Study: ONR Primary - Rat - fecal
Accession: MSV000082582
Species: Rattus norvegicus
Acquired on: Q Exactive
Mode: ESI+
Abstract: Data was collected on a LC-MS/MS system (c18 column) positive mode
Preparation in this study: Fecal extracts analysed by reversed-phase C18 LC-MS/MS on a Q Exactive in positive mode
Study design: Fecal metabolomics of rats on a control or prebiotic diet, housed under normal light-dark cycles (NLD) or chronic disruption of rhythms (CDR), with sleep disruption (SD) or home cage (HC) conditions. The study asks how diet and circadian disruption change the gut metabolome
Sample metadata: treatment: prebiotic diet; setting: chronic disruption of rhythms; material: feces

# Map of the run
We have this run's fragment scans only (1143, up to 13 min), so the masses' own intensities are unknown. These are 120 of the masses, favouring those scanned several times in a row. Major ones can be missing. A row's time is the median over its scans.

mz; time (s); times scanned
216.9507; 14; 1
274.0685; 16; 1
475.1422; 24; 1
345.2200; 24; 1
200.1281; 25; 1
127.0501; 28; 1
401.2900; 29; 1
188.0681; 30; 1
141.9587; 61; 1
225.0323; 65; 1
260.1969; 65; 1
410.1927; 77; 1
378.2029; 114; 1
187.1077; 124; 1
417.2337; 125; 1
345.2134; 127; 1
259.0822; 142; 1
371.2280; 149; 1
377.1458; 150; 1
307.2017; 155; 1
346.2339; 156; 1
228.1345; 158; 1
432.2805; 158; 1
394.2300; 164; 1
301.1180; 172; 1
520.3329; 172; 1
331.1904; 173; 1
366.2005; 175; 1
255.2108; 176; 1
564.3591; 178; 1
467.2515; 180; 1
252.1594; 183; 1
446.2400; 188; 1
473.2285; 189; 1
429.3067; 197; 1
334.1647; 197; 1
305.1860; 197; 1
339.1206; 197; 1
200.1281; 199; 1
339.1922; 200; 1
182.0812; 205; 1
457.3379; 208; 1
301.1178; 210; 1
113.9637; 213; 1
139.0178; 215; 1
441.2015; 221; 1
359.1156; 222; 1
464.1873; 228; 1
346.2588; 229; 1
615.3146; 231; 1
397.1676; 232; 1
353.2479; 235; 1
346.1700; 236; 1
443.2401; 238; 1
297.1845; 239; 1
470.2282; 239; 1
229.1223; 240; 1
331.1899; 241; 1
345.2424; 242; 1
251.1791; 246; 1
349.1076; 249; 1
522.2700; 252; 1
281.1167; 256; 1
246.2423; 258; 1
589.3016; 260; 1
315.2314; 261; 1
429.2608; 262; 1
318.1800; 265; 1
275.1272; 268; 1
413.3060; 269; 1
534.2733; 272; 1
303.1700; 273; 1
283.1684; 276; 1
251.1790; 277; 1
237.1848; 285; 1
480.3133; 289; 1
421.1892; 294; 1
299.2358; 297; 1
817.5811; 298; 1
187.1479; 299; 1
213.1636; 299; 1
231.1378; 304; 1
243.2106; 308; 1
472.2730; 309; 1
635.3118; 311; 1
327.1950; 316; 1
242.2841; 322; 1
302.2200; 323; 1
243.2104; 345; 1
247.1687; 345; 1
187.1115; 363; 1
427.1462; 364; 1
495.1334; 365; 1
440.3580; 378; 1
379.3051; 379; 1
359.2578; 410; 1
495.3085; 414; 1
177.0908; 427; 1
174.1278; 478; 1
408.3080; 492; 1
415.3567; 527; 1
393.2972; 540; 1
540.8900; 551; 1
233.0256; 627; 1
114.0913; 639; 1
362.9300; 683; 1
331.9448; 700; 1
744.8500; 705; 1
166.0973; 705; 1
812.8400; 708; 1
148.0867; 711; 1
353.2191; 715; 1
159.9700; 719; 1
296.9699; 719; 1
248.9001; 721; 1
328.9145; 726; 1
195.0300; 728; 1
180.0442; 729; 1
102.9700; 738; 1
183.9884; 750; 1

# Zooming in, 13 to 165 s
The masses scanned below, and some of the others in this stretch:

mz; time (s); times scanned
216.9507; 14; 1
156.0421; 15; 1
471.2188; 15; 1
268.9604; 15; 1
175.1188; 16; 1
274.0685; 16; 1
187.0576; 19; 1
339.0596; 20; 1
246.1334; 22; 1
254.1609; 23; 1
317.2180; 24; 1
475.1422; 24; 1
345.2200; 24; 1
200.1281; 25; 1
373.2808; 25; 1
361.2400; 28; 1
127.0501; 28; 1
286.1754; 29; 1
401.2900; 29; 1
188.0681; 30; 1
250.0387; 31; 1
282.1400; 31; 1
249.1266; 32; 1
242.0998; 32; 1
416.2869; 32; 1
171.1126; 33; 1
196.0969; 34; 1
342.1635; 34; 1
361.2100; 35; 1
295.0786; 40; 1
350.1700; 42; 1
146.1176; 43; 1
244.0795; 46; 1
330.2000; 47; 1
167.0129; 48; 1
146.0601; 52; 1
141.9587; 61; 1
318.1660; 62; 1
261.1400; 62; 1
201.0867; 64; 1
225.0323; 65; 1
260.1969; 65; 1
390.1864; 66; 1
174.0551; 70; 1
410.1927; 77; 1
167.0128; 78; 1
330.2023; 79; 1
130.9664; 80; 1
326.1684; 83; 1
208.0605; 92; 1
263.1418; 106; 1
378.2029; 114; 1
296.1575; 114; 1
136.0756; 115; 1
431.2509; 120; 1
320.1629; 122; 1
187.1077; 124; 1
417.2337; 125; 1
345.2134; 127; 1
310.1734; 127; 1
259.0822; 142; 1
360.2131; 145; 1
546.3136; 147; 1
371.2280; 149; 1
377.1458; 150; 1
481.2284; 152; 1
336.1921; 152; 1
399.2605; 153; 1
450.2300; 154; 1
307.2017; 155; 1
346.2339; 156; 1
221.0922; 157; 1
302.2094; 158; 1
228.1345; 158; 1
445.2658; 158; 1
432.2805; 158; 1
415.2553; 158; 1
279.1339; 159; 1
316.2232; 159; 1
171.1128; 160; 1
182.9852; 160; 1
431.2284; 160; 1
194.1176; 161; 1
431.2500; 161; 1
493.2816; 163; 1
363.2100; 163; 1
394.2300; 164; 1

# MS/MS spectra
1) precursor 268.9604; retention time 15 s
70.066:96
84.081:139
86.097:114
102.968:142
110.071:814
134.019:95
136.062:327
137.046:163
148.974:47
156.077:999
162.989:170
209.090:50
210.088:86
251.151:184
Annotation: No formula scored well. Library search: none.

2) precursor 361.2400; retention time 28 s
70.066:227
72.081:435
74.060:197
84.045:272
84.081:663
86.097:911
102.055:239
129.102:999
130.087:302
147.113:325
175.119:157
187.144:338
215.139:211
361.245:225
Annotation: Fragments with one fitting formula: 147.113 C6H15N2O2+, 130.087 C6H12NO2+, 129.102 C6H13N2O+, 102.055 C4H8NO2+, 86.097 C5H12N+, 84.081 C5H10N+, 84.045 C4H6NO+, 74.060 C3H8NO+, 72.081 C4H10N+, 70.066 C4H8N+. No formula scored well. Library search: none.

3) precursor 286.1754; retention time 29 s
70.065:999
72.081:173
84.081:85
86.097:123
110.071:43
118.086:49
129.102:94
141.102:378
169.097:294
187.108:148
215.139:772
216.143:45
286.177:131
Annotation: Tentatively Ala-Pro-Val, CC(N)C(=O)N1CCCC1C(=O)NC(C(=O)O)C(C)C or a related isomer (C13H23N3O4, [M+H]+). Estimated probability 0.64.
Peak assignments: 70.065 = C4H8N+; 72.081 = C4H10N+; 84.081 = C5H10N+; 86.097 = C5H12N+; 110.071 = C5H8N3+; 118.086 = C5H12NO2+; 129.102 = C6H13N2O+; 141.102 = C7H13N2O+; 169.097 = C8H13N2O2+; 187.108 = C8H15N2O3+ (C5H9NO lost); 215.139 = C10H19N2O3+ (C3H5NO lost); 286.177 = C13H24N3O4+ precursor

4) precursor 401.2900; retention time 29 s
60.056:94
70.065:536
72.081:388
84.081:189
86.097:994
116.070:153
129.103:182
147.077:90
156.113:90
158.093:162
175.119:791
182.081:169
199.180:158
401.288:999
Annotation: Fragments with one fitting formula: 156.113 C7H14N3O+, 147.077 C5H11N2O3+, 129.103 C6H13N2O+, 116.070 C5H10NO2+, 86.097 C5H12N+, 84.081 C5H10N+, 72.081 C4H10N+, 70.065 C4H8N+. No formula scored well. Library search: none.

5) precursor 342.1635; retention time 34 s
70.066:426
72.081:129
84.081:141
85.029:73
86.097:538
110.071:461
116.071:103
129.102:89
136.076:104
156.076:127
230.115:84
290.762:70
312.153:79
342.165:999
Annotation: C13H25N3NaO6+; most likely C13H25N3O6 as [M+Na]+. No structure assigned. Another ion of the same compound would help confirm this. Estimated probability 0.83.
Peak assignments: 70.066 = C4H8N+; 72.081 = C4H10N+; 84.081 = C5H10N+; 85.029 = C4H5O2+; 86.097 = C5H12N+; 110.071 = C5H8N3+; 116.071 = C5H10NO2+; 129.102 = C6H13N2O+; 136.076 = C8H10NO+; 156.076 = C6H10N3O2+; 312.153 = C12H23N3NaO5+ (CH2O lost); 342.165 = C13H25N3NaO6+ precursor

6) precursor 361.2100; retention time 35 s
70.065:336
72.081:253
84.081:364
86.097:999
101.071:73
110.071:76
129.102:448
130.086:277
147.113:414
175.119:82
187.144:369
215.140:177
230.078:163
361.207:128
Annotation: Best ion formula, uncertain: C15H29N4O6+. Estimated probability 0.57.
Peak assignments: 70.065 = C4H8N+; 72.081 = C4H10N+; 84.081 = C5H10N+; 86.097 = C5H12N+; 101.071 = C4H9N2O+; 110.071 = C5H8N3+; 129.102 = C6H13N2O+; 130.086 = C6H12NO2+; 147.113 = C6H15N2O2+; 175.119 = C6H15N4O2+; 187.144 = C9H19N2O2+; 215.140 = C10H19N2O3+; 230.078 = C8H12N3O5+; 361.207 = C15H29N4O6+ precursor

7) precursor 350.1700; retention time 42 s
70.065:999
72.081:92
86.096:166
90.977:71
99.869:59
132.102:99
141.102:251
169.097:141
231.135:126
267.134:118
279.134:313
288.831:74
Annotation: Likely Ala-Pro-Tyr, CC(N)C(=O)N1CCCC1C(=O)NC(Cc1ccc(O)cc1)C(=O)O or a close isomer (C17H23N3O5, [M+H]+). Estimated probability 0.72.
Peak assignments: 70.065 = C4H8N+; 72.081 = C4H10N+; 86.096 = C5H12N+; 132.102 = C6H14NO2+; 141.102 = C7H13N2O+; 169.097 = C8H13N2O2+; 231.135 = C10H19N2O4+; 267.134 = C13H19N2O4+ (C4H5NO lost); 279.134 = C14H19N2O4+ (C3H5NO lost)

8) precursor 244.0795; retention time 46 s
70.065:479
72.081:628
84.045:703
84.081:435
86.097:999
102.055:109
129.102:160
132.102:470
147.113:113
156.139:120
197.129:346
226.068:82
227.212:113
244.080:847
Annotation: Fragments with one fitting formula: 132.102 C6H14NO2+, 102.055 C4H8NO2+, 86.097 C5H12N+, 84.081 C5H10N+, 84.045 C4H6NO+, 72.081 C4H10N+, 70.065 C4H8N+. Candidate ion formulas, none certain: C14H14NOS+ 0.32. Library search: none.

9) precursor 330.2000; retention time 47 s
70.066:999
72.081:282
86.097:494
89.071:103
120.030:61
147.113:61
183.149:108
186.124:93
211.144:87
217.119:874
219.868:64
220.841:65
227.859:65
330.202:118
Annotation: C15H28N3O5+; most likely C15H27N3O5 as [M+H]+. No structure assigned. Estimated probability 0.71.
Structure candidates for C15H27N3O5 [M+H]+, most likely first: Ile-Pro-Thr, CCC(C)C(N)C(=O)N1CCCC1C(=O)NC(C(=O)O)C(C)O, p=0.07; Leu-Pro-Thr, CC(C)CC(N)C(=O)N1CCCC1C(=O)NC(C(=O)O)C(C)O, p=0.03; something else, p=0.90
Peak assignments: 70.066 = C4H8N+; 72.081 = C4H10N+; 86.097 = C5H12N+; 89.071 = C3H9N2O+; 120.030 = C3H6NO4+; 147.113 = C6H15N2O2+; 183.149 = C10H19N2O+; 186.124 = C8H16N3O2+; 211.144 = C11H19N2O2+; 217.119 = C9H17N2O4+; 330.202 = C15H28N3O5+ precursor

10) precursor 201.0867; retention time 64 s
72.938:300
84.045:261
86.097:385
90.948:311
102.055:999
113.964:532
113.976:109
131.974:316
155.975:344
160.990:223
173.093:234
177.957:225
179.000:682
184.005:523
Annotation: Best ion formula, uncertain: C8H13N2O4+. This spectrum alone may not be enough to confirm it. Some main peaks are unassigned, so the spectrum may be mixed.

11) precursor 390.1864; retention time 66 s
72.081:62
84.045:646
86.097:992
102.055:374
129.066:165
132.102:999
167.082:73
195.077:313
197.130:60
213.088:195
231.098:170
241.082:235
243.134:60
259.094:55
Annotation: Tentatively Glu-Glu-Leu, CC(C)CC(NC(=O)C(CCC(=O)O)NC(=O)C(N)CCC(=O)O)C(=O)O or a related isomer (C16H27N3O8, [M+H]+). Estimated probability 0.52. Likely class: Polypeptides.
Structure candidates for C16H27N3O8 [M+H]+, most likely first: Glu-Glu-Leu, CC(C)CC(NC(=O)C(CCC(=O)O)NC(=O)C(N)CCC(=O)O)C(=O)O, p=0.34; Glu-Glu-Ile, CCC(C)C(NC(=O)C(CCC(=O)O)NC(=O)C(N)CCC(=O)O)C(=O)O, p=0.10; something else, p=0.56
Peak assignments: 72.081 = C4H10N+; 84.045 = C4H6NO+; 86.097 = C5H12N+; 102.055 = C4H8NO2+; 129.066 = C5H9N2O2+; 132.102 = C6H14NO2+; 167.082 = C8H11N2O2+; 195.077 = C9H11N2O3+; 197.130 = C10H17N2O2+; 213.088 = C9H13N2O4+; 231.098 = C9H15N2O5+; 241.082 = C10H13N2O5+; 243.134 = C11H19N2O4+

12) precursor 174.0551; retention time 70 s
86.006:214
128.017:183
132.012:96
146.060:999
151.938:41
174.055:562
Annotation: C10H8NO2+; most likely C10H7NO2 as [M+H]+. No structure assigned. This scan alone may not settle the call. Estimated probability 0.86.
Structure candidates for C10H7NO2 [M+H]+, most likely first: 2-quinolinecarboxylic acid, O=C(O)c1ccc2ccccc2n1, p=0.39; something else, p=0.61
Peak assignments: 146.060 = C9H8NO+ (CO lost); 174.055 = C10H8NO2+ precursor

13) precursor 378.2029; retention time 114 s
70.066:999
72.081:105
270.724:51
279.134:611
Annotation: Tentatively Val-Pro-Tyr, CC(C)C(N)C(=O)N1CCCC1C(=O)NC(Cc1ccc(O)cc1)C(=O)O or a related isomer (C19H27N3O5, [M+H]+). Estimated probability 0.67. Likely class: Carboxylic acids and derivatives.
Peak assignments: 70.066 = C4H8N+; 72.081 = C4H10N+; 279.134 = C14H19N2O4+ (C5H9NO lost)

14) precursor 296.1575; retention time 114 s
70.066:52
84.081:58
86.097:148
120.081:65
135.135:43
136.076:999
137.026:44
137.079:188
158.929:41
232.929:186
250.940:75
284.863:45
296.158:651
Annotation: Fragments with one fitting formula: 86.097 C5H12N+, 84.081 C5H10N+, 70.066 C4H8N+. No formula scored well. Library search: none.

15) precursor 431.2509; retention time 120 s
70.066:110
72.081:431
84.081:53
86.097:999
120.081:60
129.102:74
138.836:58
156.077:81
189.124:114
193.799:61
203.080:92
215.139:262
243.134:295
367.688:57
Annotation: Tentatively CCC(C)C(N)C(=O)NC(C)C(=O)NC(C(=O)NC(CCC(=O)O)C(=O)O)C(C)C or a related isomer (C19H34N4O7, [M+H]+). Estimated probability 0.51.
Peak assignments: 70.066 = C4H8N+; 72.081 = C4H10N+; 84.081 = C5H10N+; 86.097 = C5H12N+; 120.081 = C8H10N+; 129.102 = C6H13N2O+; 156.077 = C6H10N3O2+; 189.124 = C8H17N2O3+; 215.139 = C10H19N2O3+; 243.134 = C11H19N2O4+

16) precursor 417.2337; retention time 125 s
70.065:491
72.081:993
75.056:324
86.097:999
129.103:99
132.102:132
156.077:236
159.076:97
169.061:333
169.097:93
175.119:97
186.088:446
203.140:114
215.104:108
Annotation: C18H33N4O7+; most likely C18H32N4O7 as [M+H]+. No structure assigned. Estimated probability 0.90.
Peak assignments: 70.065 = C4H8N+; 72.081 = C4H10N+; 75.056 = C2H7N2O+; 86.097 = C5H12N+; 129.103 = C6H13N2O+; 132.102 = C6H14NO2+; 156.077 = C6H10N3O2+; 159.076 = C6H11N2O3+; 169.061 = C7H9N2O3+; 169.097 = C8H13N2O2+; 175.119 = C6H15N4O2+; 186.088 = C7H12N3O3+; 203.140 = C9H19N2O3+

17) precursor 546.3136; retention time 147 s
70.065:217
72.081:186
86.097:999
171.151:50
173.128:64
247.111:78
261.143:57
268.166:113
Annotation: Fragments with one fitting formula: 86.097 C5H12N+, 72.081 C4H10N+, 70.065 C4H8N+. No formula scored well. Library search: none.

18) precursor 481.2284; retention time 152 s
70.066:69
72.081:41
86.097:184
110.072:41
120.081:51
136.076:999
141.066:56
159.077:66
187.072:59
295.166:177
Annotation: Fragments with one fitting formula: 159.077 C6H11N2O3+, 141.066 C6H9N2O2+, 136.076 C8H10NO+, 120.081 C8H10N+, 86.097 C5H12N+, 70.066 C4H8N+. Candidate ion formulas, none certain: C22H33N4O8+ 0.08. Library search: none.

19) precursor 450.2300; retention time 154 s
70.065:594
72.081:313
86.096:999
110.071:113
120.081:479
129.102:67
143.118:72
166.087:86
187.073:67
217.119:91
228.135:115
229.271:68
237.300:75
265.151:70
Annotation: Fragments with one fitting formula: 166.087 C9H12NO2+, 143.118 C7H15N2O+, 129.102 C6H13N2O+, 120.081 C8H10N+, 110.071 C5H8N3+, 86.096 C5H12N+, 72.081 C4H10N+, 70.065 C4H8N+. No formula scored well. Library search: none.

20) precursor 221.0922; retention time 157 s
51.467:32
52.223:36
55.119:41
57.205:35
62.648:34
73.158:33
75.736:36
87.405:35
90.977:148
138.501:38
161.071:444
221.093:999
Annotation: C11H13N2O3+; most likely C11H12N2O3 as [M+H]+. No structure assigned. Estimated probability 0.97.
Peak assignments: 161.071 = C9H9N2O+ (C2H4O2 lost); 221.093 = C11H13N2O3+ precursor

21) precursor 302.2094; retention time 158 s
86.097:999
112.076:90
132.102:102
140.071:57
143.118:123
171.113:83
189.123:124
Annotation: Fragments with one fitting formula: 171.113 C8H15N2O2+, 143.118 C7H15N2O+, 140.071 C7H10NO2+, 132.102 C6H14NO2+, 112.076 C6H10NO+, 86.097 C5H12N+. No formula scored well. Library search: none.

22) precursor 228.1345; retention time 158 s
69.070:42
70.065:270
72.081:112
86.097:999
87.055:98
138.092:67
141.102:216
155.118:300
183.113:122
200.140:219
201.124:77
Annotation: Best ion formula, uncertain: C10H18N3O3+. This spectrum alone may not be enough to confirm it. Estimated probability 0.77.
Peak assignments: 69.070 = C5H9+; 70.065 = C4H8N+; 72.081 = C4H10N+; 86.097 = C5H12N+; 87.055 = C3H7N2O+; 138.092 = C8H12NO+ (C2H6N2O2 lost); 141.102 = C7H13N2O+ (C3H5NO2 lost); 155.118 = C8H15N2O+ (C2H3NO2 lost); 183.113 = C9H15N2O2+ (CH3NO lost); 200.140 = C9H18N3O2+ (CO lost); 201.124 = C9H17N2O3+ (HCN lost)

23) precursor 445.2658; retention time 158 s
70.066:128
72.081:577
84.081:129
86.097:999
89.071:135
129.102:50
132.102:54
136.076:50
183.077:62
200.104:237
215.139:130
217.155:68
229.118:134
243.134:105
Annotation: C20H37N4O7+; most likely C20H36N4O7 as [M+H]+. No structure assigned. Estimated probability 0.80.
Peak assignments: 70.066 = C4H8N+; 72.081 = C4H10N+; 84.081 = C5H10N+; 86.097 = C5H12N+; 89.071 = C3H9N2O+; 129.102 = C6H13N2O+; 132.102 = C6H14NO2+; 136.076 = C8H10NO+; 183.077 = C8H11N2O3+; 200.104 = C8H14N3O3+; 215.139 = C10H19N2O3+; 217.155 = C10H21N2O3+; 229.118 = C10H17N2O4+; 243.134 = C11H19N2O4+

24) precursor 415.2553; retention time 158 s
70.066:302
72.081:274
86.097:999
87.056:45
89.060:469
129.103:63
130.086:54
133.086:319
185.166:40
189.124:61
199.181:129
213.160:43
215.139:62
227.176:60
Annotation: Best ion formula, uncertain: C19H35N4O6+. Estimated probability 0.74.
Peak assignments: 70.066 = C4H8N+; 72.081 = C4H10N+; 86.097 = C5H12N+; 87.056 = C3H7N2O+; 89.060 = C4H9O2+; 129.103 = C6H13N2O+; 130.086 = C6H12NO2+; 133.086 = C6H13O3+; 185.166 = C10H21N2O+; 189.124 = C8H17N2O3+; 199.181 = C11H23N2O+; 213.160 = C11H21N2O2+; 215.139 = C10H19N2O3+; 227.176 = C12H23N2O2+

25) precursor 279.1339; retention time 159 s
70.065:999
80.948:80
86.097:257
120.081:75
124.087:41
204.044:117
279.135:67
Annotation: Tentatively prolyltyrosine, O=C(O)C(Cc1ccc(O)cc1)NC(=O)C1CCCN1 or a related isomer (C14H18N2O4, [M+H]+). Estimated probability 0.69. Likely class: Carboxylic acids and derivatives.
Peak assignments: 70.065 = C4H8N+; 86.097 = C5H12N+; 120.081 = C8H10N+; 279.135 = C14H19N2O4+ precursor

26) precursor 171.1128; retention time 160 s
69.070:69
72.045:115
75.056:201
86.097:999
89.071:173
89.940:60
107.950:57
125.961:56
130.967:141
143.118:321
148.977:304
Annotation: C8H15N2O2+; most likely C8H14N2O2 as [M+H]+. No structure assigned. Estimated probability 0.71.
Structure candidates for C8H14N2O2 [M+H]+, most likely first: 2-methyl-5-propan-2-yl-2,5-dihydropyrazine-3,6-diol, CC1N=C(O)C(C(C)C)N=C1O, p=0.06; 3-(2-methylpropyl)piperazine-2,5-dione, CC(C)CC1NC(=O)CNC1=O, p=0.04; something else, p=0.90
Peak assignments: 69.070 = C5H9+; 72.045 = C3H6NO+ (C5H9NO lost); 75.056 = C2H7N2O+ (C6H8O lost); 86.097 = C5H12N+ (C3H3NO2 lost); 89.071 = C3H9N2O+ (C5H6O lost); 143.118 = C7H15N2O+ (CO lost)

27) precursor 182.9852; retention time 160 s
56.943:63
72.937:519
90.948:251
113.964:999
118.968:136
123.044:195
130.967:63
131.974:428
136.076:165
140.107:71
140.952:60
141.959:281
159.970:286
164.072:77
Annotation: Reads as inorganic or metal-containing ion. Estimated probability 0.80.

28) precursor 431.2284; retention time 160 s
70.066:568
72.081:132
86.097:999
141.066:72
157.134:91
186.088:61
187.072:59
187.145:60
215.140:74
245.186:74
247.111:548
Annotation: Fragments with one fitting formula: 157.134 C8H17N2O+, 141.066 C6H9N2O2+, 86.097 C5H12N+, 72.081 C4H10N+, 70.066 C4H8N+. Candidate ion formulas, none certain: C19H33N6NaO2P+ 0.13; C22H31N4O5+ 0.10. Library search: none.

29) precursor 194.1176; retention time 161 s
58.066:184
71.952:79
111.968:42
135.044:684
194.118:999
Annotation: Tentatively (4-carboxyphenyl)methyl-trimethylazanium, C[N+](C)(C)Cc1ccc(C(=O)O)cc1 or a related isomer (C11H16NO2, [M]+). Estimated probability 0.52.
Structure candidates for C11H16NO2 [M]+, most likely first: (4-carboxyphenyl)methyl-trimethylazanium, C[N+](C)(C)Cc1ccc(C(=O)O)cc1, p=0.48; (3-carboxyphenyl)methyl-trimethylazanium, C[N+](C)(C)Cc1cccc(C(=O)O)c1, p=0.06; something else, p=0.46
Peak assignments: 58.066 = C3H8N+; 135.044 = C8H7O2+ (C3H9N lost); 194.118 = C11H16NO2+ precursor

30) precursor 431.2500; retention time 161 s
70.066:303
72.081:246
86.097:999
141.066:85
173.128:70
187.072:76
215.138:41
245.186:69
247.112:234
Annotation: C19H35N4O7+; most likely C19H34N4O7 as [M+H]+. No structure assigned. Estimated probability 0.89.
Peak assignments: 70.066 = C4H8N+; 72.081 = C4H10N+; 86.097 = C5H12N+; 141.066 = C6H9N2O2+; 173.128 = C8H17N2O2+; 187.072 = C7H11N2O4+; 215.138 = C10H19N2O3+; 245.186 = C12H25N2O3+

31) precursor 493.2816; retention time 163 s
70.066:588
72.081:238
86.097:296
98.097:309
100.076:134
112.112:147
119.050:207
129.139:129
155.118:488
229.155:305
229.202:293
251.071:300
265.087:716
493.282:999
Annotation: C28H37N4O4+; most likely C28H36N4O4 as [M+H]+. No structure assigned. Estimated probability 0.73.
Structure candidates for C28H36N4O4 [M+H]+, most likely first: O=C1C2c3cc(ccc3OC2c2ccc(O)cc2)C2CC(O)=NCCCN1CCCCNCCCN2, p=0.24; O=C1CC2NCCCNCCCCN(CCCN1)C(=O)C=Cc1ccc(O)c(c1)Oc1ccc2cc1, p=0.20; O=C1CC2NCCCNCCCCN(CCCN1)C(=O)C1c3c(cccc32)OC1c1ccc(O)cc1, p=0.06; O=C1CC2NCCCCNCCCN(CCCN1)C(=O)C1c3cc2ccc3OC1c1ccc(O)cc1, p=0.03; something else, p=0.47
Peak assignments: 70.066 = C4H8N+; 72.081 = C4H10N+; 86.097 = C5H12N+; 98.097 = C6H12N+; 100.076 = C5H10NO+; 112.112 = C7H14N+; 119.050 = C8H7O+; 129.139 = C7H17N2+; 155.118 = C8H15N2O+; 229.155 = C11H21N2O3+; 229.202 = C11H25N4O+; 251.071 = C16H11O3+; 265.087 = C17H13O3+; 493.282 = C28H37N4O4+ precursor

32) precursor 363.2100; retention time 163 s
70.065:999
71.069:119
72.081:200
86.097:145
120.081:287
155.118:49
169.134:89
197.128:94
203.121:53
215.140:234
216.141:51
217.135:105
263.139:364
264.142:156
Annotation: Fragments with one fitting formula: 169.134 C9H17N2O+, 120.081 C8H10N+, 86.097 C5H12N+, 72.081 C4H10N+, 70.065 C4H8N+. No formula scored well. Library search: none.

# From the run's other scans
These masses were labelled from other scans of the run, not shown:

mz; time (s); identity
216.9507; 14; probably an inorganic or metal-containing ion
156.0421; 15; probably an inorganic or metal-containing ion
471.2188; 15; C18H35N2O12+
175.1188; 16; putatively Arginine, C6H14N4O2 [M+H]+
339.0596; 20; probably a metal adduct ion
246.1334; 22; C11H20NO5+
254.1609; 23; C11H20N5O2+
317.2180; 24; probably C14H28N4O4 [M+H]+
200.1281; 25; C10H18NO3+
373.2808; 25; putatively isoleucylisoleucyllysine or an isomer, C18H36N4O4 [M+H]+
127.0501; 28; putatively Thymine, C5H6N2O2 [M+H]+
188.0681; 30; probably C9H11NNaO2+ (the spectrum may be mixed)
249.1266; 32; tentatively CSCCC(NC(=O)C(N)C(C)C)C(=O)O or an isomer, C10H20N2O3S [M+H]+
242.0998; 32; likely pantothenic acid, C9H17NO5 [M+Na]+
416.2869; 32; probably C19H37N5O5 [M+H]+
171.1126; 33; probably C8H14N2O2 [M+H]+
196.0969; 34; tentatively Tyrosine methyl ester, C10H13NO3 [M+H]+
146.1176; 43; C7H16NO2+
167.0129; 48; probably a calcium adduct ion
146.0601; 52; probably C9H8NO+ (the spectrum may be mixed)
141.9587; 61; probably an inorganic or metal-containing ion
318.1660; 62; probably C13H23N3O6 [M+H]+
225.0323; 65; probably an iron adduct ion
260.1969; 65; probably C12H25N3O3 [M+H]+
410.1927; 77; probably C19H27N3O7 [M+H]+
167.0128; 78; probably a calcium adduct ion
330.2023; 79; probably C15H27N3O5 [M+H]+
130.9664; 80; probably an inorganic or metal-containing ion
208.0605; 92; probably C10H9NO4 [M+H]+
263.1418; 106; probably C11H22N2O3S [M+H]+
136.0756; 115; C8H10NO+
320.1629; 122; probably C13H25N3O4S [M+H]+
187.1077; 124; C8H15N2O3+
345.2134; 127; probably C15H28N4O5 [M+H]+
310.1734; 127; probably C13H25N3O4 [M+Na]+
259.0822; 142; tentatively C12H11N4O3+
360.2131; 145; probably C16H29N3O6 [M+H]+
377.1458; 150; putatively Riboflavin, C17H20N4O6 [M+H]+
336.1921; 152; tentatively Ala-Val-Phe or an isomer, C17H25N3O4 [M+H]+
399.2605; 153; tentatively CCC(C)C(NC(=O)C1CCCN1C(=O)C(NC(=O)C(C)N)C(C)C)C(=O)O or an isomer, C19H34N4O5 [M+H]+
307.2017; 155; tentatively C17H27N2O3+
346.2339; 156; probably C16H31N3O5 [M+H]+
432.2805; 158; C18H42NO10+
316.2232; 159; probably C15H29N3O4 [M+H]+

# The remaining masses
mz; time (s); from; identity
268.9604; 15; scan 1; not assigned
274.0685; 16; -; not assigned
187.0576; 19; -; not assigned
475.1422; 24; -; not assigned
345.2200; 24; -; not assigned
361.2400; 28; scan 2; not assigned
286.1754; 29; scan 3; tentatively Ala-Pro-Val or an isomer, C13H23N3O4 [M+H]+
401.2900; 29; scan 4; not assigned
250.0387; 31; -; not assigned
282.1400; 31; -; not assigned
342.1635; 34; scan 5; probably C13H25N3O6 [M+Na]+
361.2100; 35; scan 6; tentatively C15H29N4O6+
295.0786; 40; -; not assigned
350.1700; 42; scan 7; likely Ala-Pro-Tyr or an isomer, C17H23N3O5 [M+H]+
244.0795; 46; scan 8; not assigned
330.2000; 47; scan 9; probably C15H27N3O5 [M+H]+
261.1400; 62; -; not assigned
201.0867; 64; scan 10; tentatively C8H13N2O4+ (the spectrum may be mixed)
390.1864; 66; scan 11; tentatively Glu-Glu-Leu or an isomer, C16H27N3O8 [M+H]+
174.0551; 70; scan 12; probably C10H7NO2 [M+H]+
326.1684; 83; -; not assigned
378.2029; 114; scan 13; tentatively Val-Pro-Tyr or an isomer, C19H27N3O5 [M+H]+
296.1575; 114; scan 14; not assigned
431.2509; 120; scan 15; tentatively CCC(C)C(N)C(=O)NC(C)C(=O)NC(C(=O)NC(CCC(=O)O)C(=O)O)C(C)C or an isomer, C19H34N4O7 [M+H]+
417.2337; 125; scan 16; probably C18H32N4O7 [M+H]+
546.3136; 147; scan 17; not assigned
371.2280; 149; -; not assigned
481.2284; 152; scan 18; not assigned
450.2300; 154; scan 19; not assigned
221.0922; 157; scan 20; probably C11H12N2O3 [M+H]+
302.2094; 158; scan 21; not assigned
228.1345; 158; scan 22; tentatively C10H18N3O3+
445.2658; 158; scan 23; probably C20H36N4O7 [M+H]+
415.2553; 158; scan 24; tentatively C19H35N4O6+
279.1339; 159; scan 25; tentatively prolyltyrosine or an isomer, C14H18N2O4 [M+H]+
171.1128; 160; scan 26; probably C8H14N2O2 [M+H]+
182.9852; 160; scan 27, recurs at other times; probably an inorganic or metal-containing ion (perhaps background, or a peak's tail)
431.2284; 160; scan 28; not assigned
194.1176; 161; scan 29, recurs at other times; tentatively (4-carboxyphenyl)methyl-trimethylazanium or an isomer, C11H16NO2 [M]+, usually a lab contaminant (perhaps background, or a peak's tail)
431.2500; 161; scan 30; probably C19H34N4O7 [M+H]+
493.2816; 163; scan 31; probably C28H36N4O4 [M+H]+
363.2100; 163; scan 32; not assigned
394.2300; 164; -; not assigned